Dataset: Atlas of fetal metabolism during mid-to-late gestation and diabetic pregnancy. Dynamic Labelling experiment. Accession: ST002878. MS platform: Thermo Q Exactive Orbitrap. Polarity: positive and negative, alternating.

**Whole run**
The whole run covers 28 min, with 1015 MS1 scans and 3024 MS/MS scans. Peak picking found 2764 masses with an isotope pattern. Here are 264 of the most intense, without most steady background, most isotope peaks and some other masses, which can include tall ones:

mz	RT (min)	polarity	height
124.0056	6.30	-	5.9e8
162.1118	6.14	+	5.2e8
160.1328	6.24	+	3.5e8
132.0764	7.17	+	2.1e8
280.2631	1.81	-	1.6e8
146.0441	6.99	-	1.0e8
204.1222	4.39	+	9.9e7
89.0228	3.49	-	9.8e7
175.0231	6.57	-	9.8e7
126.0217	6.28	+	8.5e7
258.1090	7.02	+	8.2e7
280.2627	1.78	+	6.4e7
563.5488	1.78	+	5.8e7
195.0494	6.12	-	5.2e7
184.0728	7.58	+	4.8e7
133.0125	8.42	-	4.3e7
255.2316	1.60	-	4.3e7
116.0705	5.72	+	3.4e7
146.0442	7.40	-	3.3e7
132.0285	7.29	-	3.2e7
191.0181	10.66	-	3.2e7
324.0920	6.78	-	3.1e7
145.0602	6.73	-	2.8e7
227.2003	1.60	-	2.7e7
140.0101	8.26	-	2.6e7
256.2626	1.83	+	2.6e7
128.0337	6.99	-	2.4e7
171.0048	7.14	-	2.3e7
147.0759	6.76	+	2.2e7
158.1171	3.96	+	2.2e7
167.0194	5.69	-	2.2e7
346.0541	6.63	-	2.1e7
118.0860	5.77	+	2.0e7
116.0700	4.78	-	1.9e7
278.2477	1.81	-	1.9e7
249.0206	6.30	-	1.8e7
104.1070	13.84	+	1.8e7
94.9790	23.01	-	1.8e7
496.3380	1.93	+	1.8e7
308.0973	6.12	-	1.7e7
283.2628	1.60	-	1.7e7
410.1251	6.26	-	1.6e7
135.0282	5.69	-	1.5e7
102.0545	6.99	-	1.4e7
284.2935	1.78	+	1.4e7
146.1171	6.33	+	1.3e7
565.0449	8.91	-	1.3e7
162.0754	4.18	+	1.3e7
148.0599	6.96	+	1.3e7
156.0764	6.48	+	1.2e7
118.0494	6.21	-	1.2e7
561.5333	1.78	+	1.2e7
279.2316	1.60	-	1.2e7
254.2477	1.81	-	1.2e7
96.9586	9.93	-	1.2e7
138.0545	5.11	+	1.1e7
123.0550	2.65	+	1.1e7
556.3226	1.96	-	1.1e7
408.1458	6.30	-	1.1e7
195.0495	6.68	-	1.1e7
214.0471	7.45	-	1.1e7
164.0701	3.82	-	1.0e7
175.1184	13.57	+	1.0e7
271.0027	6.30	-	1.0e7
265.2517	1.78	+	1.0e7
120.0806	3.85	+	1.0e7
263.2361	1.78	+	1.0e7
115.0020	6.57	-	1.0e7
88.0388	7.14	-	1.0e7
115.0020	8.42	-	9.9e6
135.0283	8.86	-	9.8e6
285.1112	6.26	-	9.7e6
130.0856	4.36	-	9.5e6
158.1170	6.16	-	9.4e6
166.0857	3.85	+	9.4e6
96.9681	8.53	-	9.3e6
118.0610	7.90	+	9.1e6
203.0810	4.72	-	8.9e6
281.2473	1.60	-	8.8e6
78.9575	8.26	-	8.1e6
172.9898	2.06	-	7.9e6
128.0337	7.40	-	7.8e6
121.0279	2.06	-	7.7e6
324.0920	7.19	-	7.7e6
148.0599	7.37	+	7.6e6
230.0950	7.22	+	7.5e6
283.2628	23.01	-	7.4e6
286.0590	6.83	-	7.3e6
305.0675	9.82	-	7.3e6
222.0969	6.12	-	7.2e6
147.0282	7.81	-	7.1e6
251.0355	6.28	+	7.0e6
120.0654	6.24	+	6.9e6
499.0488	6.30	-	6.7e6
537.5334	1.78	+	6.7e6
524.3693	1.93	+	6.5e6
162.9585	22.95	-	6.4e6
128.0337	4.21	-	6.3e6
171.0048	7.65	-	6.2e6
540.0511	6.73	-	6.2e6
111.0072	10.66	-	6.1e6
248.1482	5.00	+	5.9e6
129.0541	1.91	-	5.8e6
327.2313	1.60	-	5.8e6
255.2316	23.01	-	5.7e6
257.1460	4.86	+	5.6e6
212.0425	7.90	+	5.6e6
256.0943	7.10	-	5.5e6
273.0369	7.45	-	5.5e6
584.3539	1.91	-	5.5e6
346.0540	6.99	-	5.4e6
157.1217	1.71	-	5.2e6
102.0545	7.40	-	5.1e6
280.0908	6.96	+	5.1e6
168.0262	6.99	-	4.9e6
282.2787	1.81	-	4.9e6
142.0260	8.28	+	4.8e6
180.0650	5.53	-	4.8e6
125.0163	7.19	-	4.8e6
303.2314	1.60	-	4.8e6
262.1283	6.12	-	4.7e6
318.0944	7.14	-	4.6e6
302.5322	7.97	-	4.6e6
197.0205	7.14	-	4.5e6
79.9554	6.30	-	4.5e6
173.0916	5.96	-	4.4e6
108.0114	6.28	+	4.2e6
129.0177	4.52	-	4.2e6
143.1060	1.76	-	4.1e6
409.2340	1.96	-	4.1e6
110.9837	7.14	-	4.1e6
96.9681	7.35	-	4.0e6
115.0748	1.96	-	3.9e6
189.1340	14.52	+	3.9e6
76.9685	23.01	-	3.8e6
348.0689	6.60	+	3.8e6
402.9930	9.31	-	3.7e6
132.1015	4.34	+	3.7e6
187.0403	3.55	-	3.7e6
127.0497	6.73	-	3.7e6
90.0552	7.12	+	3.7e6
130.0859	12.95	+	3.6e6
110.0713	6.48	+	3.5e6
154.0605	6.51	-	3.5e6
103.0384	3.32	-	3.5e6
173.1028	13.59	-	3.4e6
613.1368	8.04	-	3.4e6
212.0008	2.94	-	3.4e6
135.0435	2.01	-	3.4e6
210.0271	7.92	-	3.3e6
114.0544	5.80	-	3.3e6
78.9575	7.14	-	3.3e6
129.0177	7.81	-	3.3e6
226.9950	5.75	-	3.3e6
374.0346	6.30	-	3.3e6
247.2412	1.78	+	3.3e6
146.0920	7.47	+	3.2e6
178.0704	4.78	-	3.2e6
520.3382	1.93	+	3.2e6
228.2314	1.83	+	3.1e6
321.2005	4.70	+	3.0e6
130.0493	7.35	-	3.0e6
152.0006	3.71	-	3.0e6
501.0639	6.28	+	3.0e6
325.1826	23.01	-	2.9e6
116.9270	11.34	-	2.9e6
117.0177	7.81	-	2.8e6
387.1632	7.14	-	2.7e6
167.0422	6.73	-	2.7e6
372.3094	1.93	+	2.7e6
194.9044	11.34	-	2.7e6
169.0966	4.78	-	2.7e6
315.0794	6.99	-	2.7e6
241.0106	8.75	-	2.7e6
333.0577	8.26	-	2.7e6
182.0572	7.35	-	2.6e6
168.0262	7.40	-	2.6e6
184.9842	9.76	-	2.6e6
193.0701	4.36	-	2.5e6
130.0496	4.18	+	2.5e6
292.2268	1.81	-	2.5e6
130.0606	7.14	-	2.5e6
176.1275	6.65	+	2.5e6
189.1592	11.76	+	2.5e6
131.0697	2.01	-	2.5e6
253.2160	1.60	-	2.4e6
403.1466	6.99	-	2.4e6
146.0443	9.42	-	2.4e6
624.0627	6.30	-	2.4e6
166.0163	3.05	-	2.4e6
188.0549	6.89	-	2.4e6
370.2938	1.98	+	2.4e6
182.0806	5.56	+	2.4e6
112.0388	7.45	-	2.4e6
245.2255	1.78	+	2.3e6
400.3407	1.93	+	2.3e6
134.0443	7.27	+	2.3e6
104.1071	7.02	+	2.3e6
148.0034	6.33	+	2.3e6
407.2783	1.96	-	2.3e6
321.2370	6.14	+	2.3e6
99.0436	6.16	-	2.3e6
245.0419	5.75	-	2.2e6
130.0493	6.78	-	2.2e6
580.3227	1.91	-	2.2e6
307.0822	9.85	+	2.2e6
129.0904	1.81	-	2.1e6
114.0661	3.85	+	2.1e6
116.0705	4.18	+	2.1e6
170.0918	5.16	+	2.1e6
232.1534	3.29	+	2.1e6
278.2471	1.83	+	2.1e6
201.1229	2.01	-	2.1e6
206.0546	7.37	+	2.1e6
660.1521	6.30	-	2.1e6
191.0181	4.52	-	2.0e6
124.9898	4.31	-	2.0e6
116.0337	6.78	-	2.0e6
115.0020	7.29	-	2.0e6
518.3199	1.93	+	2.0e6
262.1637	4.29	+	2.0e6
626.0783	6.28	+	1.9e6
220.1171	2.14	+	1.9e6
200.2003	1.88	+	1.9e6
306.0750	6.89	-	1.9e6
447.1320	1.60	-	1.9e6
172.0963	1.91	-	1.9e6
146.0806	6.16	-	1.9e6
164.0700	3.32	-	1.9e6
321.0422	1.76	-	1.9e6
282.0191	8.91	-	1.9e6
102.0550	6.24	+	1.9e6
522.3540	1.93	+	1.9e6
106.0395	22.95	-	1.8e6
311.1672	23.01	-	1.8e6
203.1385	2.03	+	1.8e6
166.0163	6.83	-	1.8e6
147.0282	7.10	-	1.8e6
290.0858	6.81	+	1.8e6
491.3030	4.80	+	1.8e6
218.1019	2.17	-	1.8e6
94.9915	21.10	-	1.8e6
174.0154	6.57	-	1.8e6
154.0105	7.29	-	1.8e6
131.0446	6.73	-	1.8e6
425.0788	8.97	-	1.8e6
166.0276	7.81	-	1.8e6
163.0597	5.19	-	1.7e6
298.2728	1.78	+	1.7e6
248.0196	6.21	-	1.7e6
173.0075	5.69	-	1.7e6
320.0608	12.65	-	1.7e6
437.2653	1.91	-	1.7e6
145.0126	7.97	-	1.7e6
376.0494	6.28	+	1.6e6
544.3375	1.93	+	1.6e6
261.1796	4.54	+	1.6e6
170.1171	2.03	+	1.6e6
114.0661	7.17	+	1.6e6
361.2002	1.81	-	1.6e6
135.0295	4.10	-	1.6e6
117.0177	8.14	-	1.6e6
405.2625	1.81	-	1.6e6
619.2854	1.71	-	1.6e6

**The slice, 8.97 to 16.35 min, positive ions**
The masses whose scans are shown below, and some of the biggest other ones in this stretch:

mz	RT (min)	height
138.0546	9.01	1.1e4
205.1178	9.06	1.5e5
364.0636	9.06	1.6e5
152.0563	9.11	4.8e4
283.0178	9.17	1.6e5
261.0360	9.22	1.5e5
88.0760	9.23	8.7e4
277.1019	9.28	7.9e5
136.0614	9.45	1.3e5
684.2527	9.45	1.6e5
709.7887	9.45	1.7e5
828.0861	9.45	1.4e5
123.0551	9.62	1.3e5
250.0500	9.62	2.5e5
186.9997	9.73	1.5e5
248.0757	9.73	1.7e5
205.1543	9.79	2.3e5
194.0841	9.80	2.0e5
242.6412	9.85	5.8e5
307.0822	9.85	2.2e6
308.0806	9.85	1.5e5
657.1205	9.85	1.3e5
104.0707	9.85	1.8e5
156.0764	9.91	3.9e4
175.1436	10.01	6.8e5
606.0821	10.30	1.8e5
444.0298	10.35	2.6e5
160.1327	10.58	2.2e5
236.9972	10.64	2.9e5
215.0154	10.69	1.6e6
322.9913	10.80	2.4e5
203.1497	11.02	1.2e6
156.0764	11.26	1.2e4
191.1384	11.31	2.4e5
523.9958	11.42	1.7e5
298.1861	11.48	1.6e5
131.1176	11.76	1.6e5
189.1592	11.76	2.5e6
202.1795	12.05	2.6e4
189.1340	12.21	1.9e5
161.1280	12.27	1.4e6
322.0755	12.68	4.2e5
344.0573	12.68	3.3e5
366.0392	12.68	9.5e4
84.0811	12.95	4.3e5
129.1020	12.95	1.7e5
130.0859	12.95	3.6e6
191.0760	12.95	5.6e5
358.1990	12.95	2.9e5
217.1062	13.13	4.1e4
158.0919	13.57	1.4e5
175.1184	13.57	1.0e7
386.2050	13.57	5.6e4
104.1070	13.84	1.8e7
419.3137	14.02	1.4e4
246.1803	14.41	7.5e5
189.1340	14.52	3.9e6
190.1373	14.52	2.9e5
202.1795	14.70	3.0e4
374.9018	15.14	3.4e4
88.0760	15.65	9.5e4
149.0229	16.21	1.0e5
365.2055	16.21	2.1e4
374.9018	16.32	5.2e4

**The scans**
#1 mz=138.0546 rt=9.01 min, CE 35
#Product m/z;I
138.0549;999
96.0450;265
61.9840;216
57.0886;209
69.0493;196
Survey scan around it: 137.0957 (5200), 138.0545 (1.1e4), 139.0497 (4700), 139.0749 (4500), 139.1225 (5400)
Ion formula probably C7H8NO2+.

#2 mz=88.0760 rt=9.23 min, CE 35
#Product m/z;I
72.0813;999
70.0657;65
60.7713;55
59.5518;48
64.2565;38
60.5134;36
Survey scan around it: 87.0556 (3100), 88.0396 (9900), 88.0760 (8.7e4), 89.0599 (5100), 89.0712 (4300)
The ion is C4H10NO+.

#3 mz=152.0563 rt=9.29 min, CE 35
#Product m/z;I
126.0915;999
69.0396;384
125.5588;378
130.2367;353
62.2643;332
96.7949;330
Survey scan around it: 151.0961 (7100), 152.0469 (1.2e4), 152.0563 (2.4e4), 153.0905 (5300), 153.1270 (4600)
The ion is C5H6N5O+. A better scan would help confirm this. Some main peaks are unassigned, so the spectrum may be mixed.

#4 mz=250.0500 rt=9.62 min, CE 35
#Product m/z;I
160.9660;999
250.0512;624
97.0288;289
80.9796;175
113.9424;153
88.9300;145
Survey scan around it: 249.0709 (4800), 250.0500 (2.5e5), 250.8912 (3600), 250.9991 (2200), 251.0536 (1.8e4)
Likely inorganic or metal-containing ion. Confidence 0.65.

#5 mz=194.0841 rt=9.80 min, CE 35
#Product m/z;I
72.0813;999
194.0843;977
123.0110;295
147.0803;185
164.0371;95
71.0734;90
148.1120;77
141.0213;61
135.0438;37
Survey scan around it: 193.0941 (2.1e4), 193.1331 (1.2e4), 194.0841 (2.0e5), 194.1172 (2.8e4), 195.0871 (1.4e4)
Ion formula probably C7H16NO3S+. Confidence 0.77.
Peak assignments:
72.0813 = C4H10N+
123.0110 = C3H7O3S+ (C4H9N lost)
164.0371 = C5H10NO3S+ (C2H6 lost)
194.0843 = C7H16NO3S+ precursor

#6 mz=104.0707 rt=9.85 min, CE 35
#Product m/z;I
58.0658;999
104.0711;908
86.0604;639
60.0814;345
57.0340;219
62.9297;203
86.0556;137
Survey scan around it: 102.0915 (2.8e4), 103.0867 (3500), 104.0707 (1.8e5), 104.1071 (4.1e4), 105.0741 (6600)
Likely formula C4H9NO2 ([M+H]+, ion C4H10NO2+). A better scan would help confirm this. Confidence 0.92.
Peak assignments:
57.0340 = C3H5O+ (CH5NO lost)
58.0658 = C3H8N+ (CH2O2 lost)
60.0814 = C3H10N+ (CO2 lost)
86.0604 = C4H8NO+ (H2O lost)
104.0711 = C4H10NO2+ precursor
Ranked candidates for C4H9NO2 [M+H]+:
3-aminoisobutanoic acid, CC(CN)C(=O)O 0.42
other 0.58

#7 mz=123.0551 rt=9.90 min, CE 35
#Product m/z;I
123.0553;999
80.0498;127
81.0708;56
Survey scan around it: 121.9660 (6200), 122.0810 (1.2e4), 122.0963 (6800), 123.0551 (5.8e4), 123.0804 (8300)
Ion formula probably C6H7N2O+. Confidence 0.68.
Peak assignments:
80.0498 = C5H6N+ (HNCO lost)
123.0553 = C6H7N2O+ precursor
Ranked candidates for C6H6N2O [M+H]+:
Nicotinamide, NC(=O)c1cccnc1 0.11
Isonicotinamide, NC(=O)c1ccncc1 0.05
other 0.84

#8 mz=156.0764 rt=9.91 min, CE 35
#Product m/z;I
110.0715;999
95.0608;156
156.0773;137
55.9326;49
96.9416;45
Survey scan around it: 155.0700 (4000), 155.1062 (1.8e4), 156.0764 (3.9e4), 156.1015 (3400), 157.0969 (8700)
Likely formula C6H9N3O2 ([M+H]+, ion C6H10N3O2+). Confidence 0.77.
Peak assignments:
95.0608 = C5H7N2+ (CH3NO2 lost)
110.0715 = C5H8N3+ (CH2O2 lost)
156.0773 = C6H10N3O2+ precursor
Ranked candidates for C6H9N3O2 [M+H]+:
histidine, NC(Cc1c[nH]cn1)C(=O)O 0.38
3-Imidazolyl-alanine, NC(Cc1ncc[nH]1)C(=O)O 0.08
Cc1ncc(N)n1CC(=O)O (in silico) 0.05
other 0.49

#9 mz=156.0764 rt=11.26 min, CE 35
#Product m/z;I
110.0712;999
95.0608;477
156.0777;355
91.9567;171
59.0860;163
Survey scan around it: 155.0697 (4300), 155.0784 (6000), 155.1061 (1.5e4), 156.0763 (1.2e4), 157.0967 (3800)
Likely formula C6H9N3O2 ([M+H]+, ion C6H10N3O2+). Confidence 0.79.
Peak assignments:
95.0608 = C5H7N2+ (CH3NO2 lost)
110.0712 = C5H8N3+ (CH2O2 lost)
156.0777 = C6H10N3O2+ precursor
Ranked candidates for C6H9N3O2 [M+H]+:
histidine, NC(Cc1c[nH]cn1)C(=O)O 0.38
3-Imidazolyl-alanine, NC(Cc1ncc[nH]1)C(=O)O 0.11
Cc1ncc(N)n1CC(=O)O (in silico) 0.05
other 0.46

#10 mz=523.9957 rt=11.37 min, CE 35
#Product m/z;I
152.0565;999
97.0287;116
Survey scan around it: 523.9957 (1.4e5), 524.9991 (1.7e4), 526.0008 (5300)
[M+H]+ of C10H16N5O14P3, probably Guanosine triphosphate, Nc1nc2c(ncn2C2OC(COP(=O)(O)OP(=O)(O)OP(=O)(O)O)C(O)C2O)c(=O)[nH]1. Confidence 0.71.
Peak assignments:
97.0287 = C5H5O2+
152.0565 = C5H6N5O+ protonated guanine
Ranked candidates for C10H16N5O14P3 [M+H]+:
Guanosine triphosphate, Nc1nc2c(ncn2C2OC(COP(=O)(O)OP(=O)(O)OP(=O)(O)O)C(O)C2O)c(=O)[nH]1 0.71
other 0.29

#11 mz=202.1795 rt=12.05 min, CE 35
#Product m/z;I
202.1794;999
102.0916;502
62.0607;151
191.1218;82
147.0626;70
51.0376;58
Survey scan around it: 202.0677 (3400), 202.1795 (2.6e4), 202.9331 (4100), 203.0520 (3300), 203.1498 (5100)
[M+H]+ of C11H23NO2, probably 4-Hydroxy-1-(2-hydroxyethyl)-2,2,6,6-tetramethylpiperidine, CC1(C)CC(O)CC(C)(C)N1CCO. Confidence 0.77.
Peak assignments:
62.0607 = C2H8NO+
102.0916 = C5H12NO+
202.1794 = C11H24NO2+ precursor
Ranked candidates for C11H23NO2 [M+H]+:
4-Hydroxy-1-(2-hydroxyethyl)-2,2,6,6-tetramethylpiperidine, CC1(C)CC(O)CC(C)(C)N1CCO 0.77
other 0.23

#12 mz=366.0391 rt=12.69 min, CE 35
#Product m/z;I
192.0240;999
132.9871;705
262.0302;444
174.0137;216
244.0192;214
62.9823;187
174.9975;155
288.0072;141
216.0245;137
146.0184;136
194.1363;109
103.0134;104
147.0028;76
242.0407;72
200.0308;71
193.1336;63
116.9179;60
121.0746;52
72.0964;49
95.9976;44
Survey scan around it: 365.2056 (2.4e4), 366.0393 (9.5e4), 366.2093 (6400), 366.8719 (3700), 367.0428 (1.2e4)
No confident formula. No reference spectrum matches.

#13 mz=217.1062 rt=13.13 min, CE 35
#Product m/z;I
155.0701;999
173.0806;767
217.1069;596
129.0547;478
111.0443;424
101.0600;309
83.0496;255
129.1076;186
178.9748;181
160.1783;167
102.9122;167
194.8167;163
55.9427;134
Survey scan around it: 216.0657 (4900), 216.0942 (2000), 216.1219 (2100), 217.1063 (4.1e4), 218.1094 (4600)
Likely formula C10H16O5 ([M+H]+, ion C10H17O5+). Confidence 0.77.
Peak assignments:
83.0496 = C5H7O+
101.0600 = C5H9O2+
111.0443 = C6H7O2+
129.0547 = C6H9O3+ (C4H8O2 lost)
155.0701 = C8H11O3+ (C2H6O2 lost)
173.0806 = C8H13O4+ (C2H4O lost)
217.1069 = C10H17O5+ precursor

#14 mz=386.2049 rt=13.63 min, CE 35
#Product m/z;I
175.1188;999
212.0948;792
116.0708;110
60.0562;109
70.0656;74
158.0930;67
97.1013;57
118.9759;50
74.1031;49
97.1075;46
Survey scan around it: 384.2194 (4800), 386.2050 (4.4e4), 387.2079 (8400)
Fragments with one fitting formula: 116.0708 C5H10NO2+, 97.1013 C7H13+, 70.0656 C4H8N+. No confident formula. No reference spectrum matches.

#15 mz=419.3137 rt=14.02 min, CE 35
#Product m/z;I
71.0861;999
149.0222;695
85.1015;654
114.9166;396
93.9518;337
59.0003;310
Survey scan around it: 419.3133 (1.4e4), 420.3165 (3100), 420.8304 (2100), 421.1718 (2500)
The ion is C26H43O4+. A better scan would help confirm this.

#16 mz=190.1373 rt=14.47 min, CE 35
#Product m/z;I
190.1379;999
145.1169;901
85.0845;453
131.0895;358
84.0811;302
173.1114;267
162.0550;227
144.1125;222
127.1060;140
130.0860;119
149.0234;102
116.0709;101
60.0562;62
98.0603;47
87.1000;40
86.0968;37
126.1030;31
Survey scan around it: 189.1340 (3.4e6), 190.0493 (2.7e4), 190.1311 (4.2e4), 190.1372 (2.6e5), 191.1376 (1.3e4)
The ion is C7H17N4O2+. The selected precursor is its M+1 isotope peak.

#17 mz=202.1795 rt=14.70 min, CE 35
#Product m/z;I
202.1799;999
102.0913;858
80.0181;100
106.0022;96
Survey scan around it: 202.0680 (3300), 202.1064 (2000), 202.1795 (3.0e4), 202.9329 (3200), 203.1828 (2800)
Likely formula C11H23NO2 ([M+H]+, ion C11H24NO2+). Confidence 0.72.
Peak assignments:
102.0913 = C5H12NO+
202.1799 = C11H24NO2+ precursor
Ranked candidates for C11H23NO2 [M+H]+:
4-Hydroxy-1-(2-hydroxyethyl)-2,2,6,6-tetramethylpiperidine, CC1(C)CC(O)CC(C)(C)N1CCO 0.17
other 0.83

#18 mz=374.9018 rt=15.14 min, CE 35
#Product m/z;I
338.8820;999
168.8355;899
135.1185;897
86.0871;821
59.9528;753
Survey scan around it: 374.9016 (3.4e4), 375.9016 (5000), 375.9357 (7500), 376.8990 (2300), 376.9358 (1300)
Likely inorganic or metal-containing ion. Confidence 0.65.

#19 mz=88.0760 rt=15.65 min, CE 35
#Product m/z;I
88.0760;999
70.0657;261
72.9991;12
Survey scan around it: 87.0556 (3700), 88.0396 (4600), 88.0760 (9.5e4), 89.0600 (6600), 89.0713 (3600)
The ion is C4H10NO+. Confidence 0.92.
Peak assignments:
70.0657 = C4H8N+ (H2O lost)
88.0760 = C4H10NO+ precursor
Ranked candidates:
Diethanolamine, OCCNCCO as [M+H-H2O]+ 0.28
1,2-dimethylaziridin-2-ol, CN1CC1(C)O as [M+H]+ 0.05
2-(1-Aziridinyl)ethanol, OCCN1CC1 as [M+H]+ 0.04
other 0.63

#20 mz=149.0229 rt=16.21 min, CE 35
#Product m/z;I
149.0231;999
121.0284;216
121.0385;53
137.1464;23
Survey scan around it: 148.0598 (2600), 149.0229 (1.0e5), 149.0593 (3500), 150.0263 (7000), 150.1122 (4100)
Ion formula probably C8H5O3+. Confidence 0.90.
Peak assignments:
121.0284 = C7H5O2+ (CO lost)
149.0231 = C8H5O3+ precursor

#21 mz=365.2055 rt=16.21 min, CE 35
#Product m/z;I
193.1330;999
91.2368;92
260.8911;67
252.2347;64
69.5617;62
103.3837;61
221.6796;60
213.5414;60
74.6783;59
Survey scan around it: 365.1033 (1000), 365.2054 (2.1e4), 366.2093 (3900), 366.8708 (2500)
Ion formula probably C19H29N2O5+. Confidence 0.58.
Peak assignments:
193.1330 = C11H17N2O+

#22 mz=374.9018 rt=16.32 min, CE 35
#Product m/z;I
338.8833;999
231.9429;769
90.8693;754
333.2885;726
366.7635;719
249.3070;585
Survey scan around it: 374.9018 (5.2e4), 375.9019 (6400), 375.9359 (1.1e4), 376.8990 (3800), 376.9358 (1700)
Likely inorganic or metal-containing ion. Confidence 0.65.

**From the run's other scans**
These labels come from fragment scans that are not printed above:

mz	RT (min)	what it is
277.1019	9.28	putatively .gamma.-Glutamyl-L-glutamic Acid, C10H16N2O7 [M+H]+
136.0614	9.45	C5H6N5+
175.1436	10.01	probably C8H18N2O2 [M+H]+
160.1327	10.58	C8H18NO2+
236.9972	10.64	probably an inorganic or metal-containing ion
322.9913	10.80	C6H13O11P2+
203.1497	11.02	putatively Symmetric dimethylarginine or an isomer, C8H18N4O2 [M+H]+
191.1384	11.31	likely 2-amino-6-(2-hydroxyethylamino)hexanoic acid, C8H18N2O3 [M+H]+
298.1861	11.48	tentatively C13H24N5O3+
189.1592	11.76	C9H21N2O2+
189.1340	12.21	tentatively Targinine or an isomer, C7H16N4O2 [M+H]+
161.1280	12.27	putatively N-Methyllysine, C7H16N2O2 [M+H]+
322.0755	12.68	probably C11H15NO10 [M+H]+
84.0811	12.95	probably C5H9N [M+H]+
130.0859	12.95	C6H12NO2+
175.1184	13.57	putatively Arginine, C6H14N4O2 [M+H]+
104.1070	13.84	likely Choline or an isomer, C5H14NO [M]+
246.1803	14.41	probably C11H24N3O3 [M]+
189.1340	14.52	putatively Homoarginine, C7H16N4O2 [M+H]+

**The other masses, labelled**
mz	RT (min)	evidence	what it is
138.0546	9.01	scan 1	tentatively C7H8NO2+
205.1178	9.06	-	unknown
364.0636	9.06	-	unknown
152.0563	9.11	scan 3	probably C5H6N5O+ (the spectrum may be mixed)
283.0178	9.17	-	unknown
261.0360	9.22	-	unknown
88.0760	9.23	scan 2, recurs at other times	probably C4H10NO+ (perhaps background, or a peak's tail)
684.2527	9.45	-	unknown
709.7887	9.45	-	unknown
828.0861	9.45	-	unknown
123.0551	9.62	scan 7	tentatively C6H7N2O+
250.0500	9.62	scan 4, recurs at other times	probably an inorganic or metal-containing ion (perhaps background, or a peak's tail)
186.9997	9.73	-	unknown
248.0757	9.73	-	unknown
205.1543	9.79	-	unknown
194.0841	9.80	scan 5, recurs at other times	tentatively C7H16NO3S+ (perhaps background, or a peak's tail)
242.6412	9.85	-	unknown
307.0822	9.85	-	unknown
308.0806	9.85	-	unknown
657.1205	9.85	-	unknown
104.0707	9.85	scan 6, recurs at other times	probably C4H9NO2 [M+H]+ (perhaps background, or a peak's tail)
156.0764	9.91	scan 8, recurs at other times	probably C6H9N3O2 [M+H]+ (perhaps background, or a peak's tail)
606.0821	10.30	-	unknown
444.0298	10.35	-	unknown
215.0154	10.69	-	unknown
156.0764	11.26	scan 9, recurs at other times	probably C6H9N3O2 [M+H]+ (perhaps background, or a peak's tail)
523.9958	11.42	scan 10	likely Guanosine triphosphate, C10H16N5O14P3 [M+H]+
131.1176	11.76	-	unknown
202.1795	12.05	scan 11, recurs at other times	likely 4-Hydroxy-1-(2-hydroxyethyl)-2,2,6,6-tetramethylpiperidine, C11H23NO2 [M+H]+, usually a lab contaminant (perhaps background, or a peak's tail)
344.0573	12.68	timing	probably [M+Na]+ of the molecule that gives 322.0755 (C11H15NO10)
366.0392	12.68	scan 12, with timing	probably [M+2Na-H]+ of the molecule that gives 322.0755 (C11H15NO10)
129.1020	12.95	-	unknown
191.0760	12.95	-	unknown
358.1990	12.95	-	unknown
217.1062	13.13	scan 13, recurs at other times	probably C10H16O5 [M+H]+ (perhaps background, or a peak's tail)
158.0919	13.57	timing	probably [M+H-NH3]+ of the molecule that gives 175.1184 (putatively Arginine)
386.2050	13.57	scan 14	unknown
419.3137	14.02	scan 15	probably C26H43O4+
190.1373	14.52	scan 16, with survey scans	probably an isotope peak of 189.1340
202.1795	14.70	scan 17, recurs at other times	probably C11H23NO2 [M+H]+ (perhaps background, or a peak's tail)
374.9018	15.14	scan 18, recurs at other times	probably an inorganic or metal-containing ion (perhaps background, or a peak's tail)
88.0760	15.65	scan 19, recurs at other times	C4H10NO+ (perhaps background, or a peak's tail)
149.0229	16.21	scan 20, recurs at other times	tentatively C8H5O3+ (perhaps background, or a peak's tail)
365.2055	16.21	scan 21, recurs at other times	tentatively C19H29N2O5+ (perhaps background, or a peak's tail)
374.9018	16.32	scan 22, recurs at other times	probably an inorganic or metal-containing ion (perhaps background, or a peak's tail)

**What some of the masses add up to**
- At 12.68 min, 3 masses probably come from one molecule, C11H15NO10: 322.0755 [M+H]+, 344.0573 [M+Na]+ and 366.0392 [M+2Na-H]+.
- At 13.57 min, 2 masses probably come from one molecule, putatively Arginine (C6H14N4O2): 175.1184 [M+H]+ and 158.0919 [M+H-NH3]+.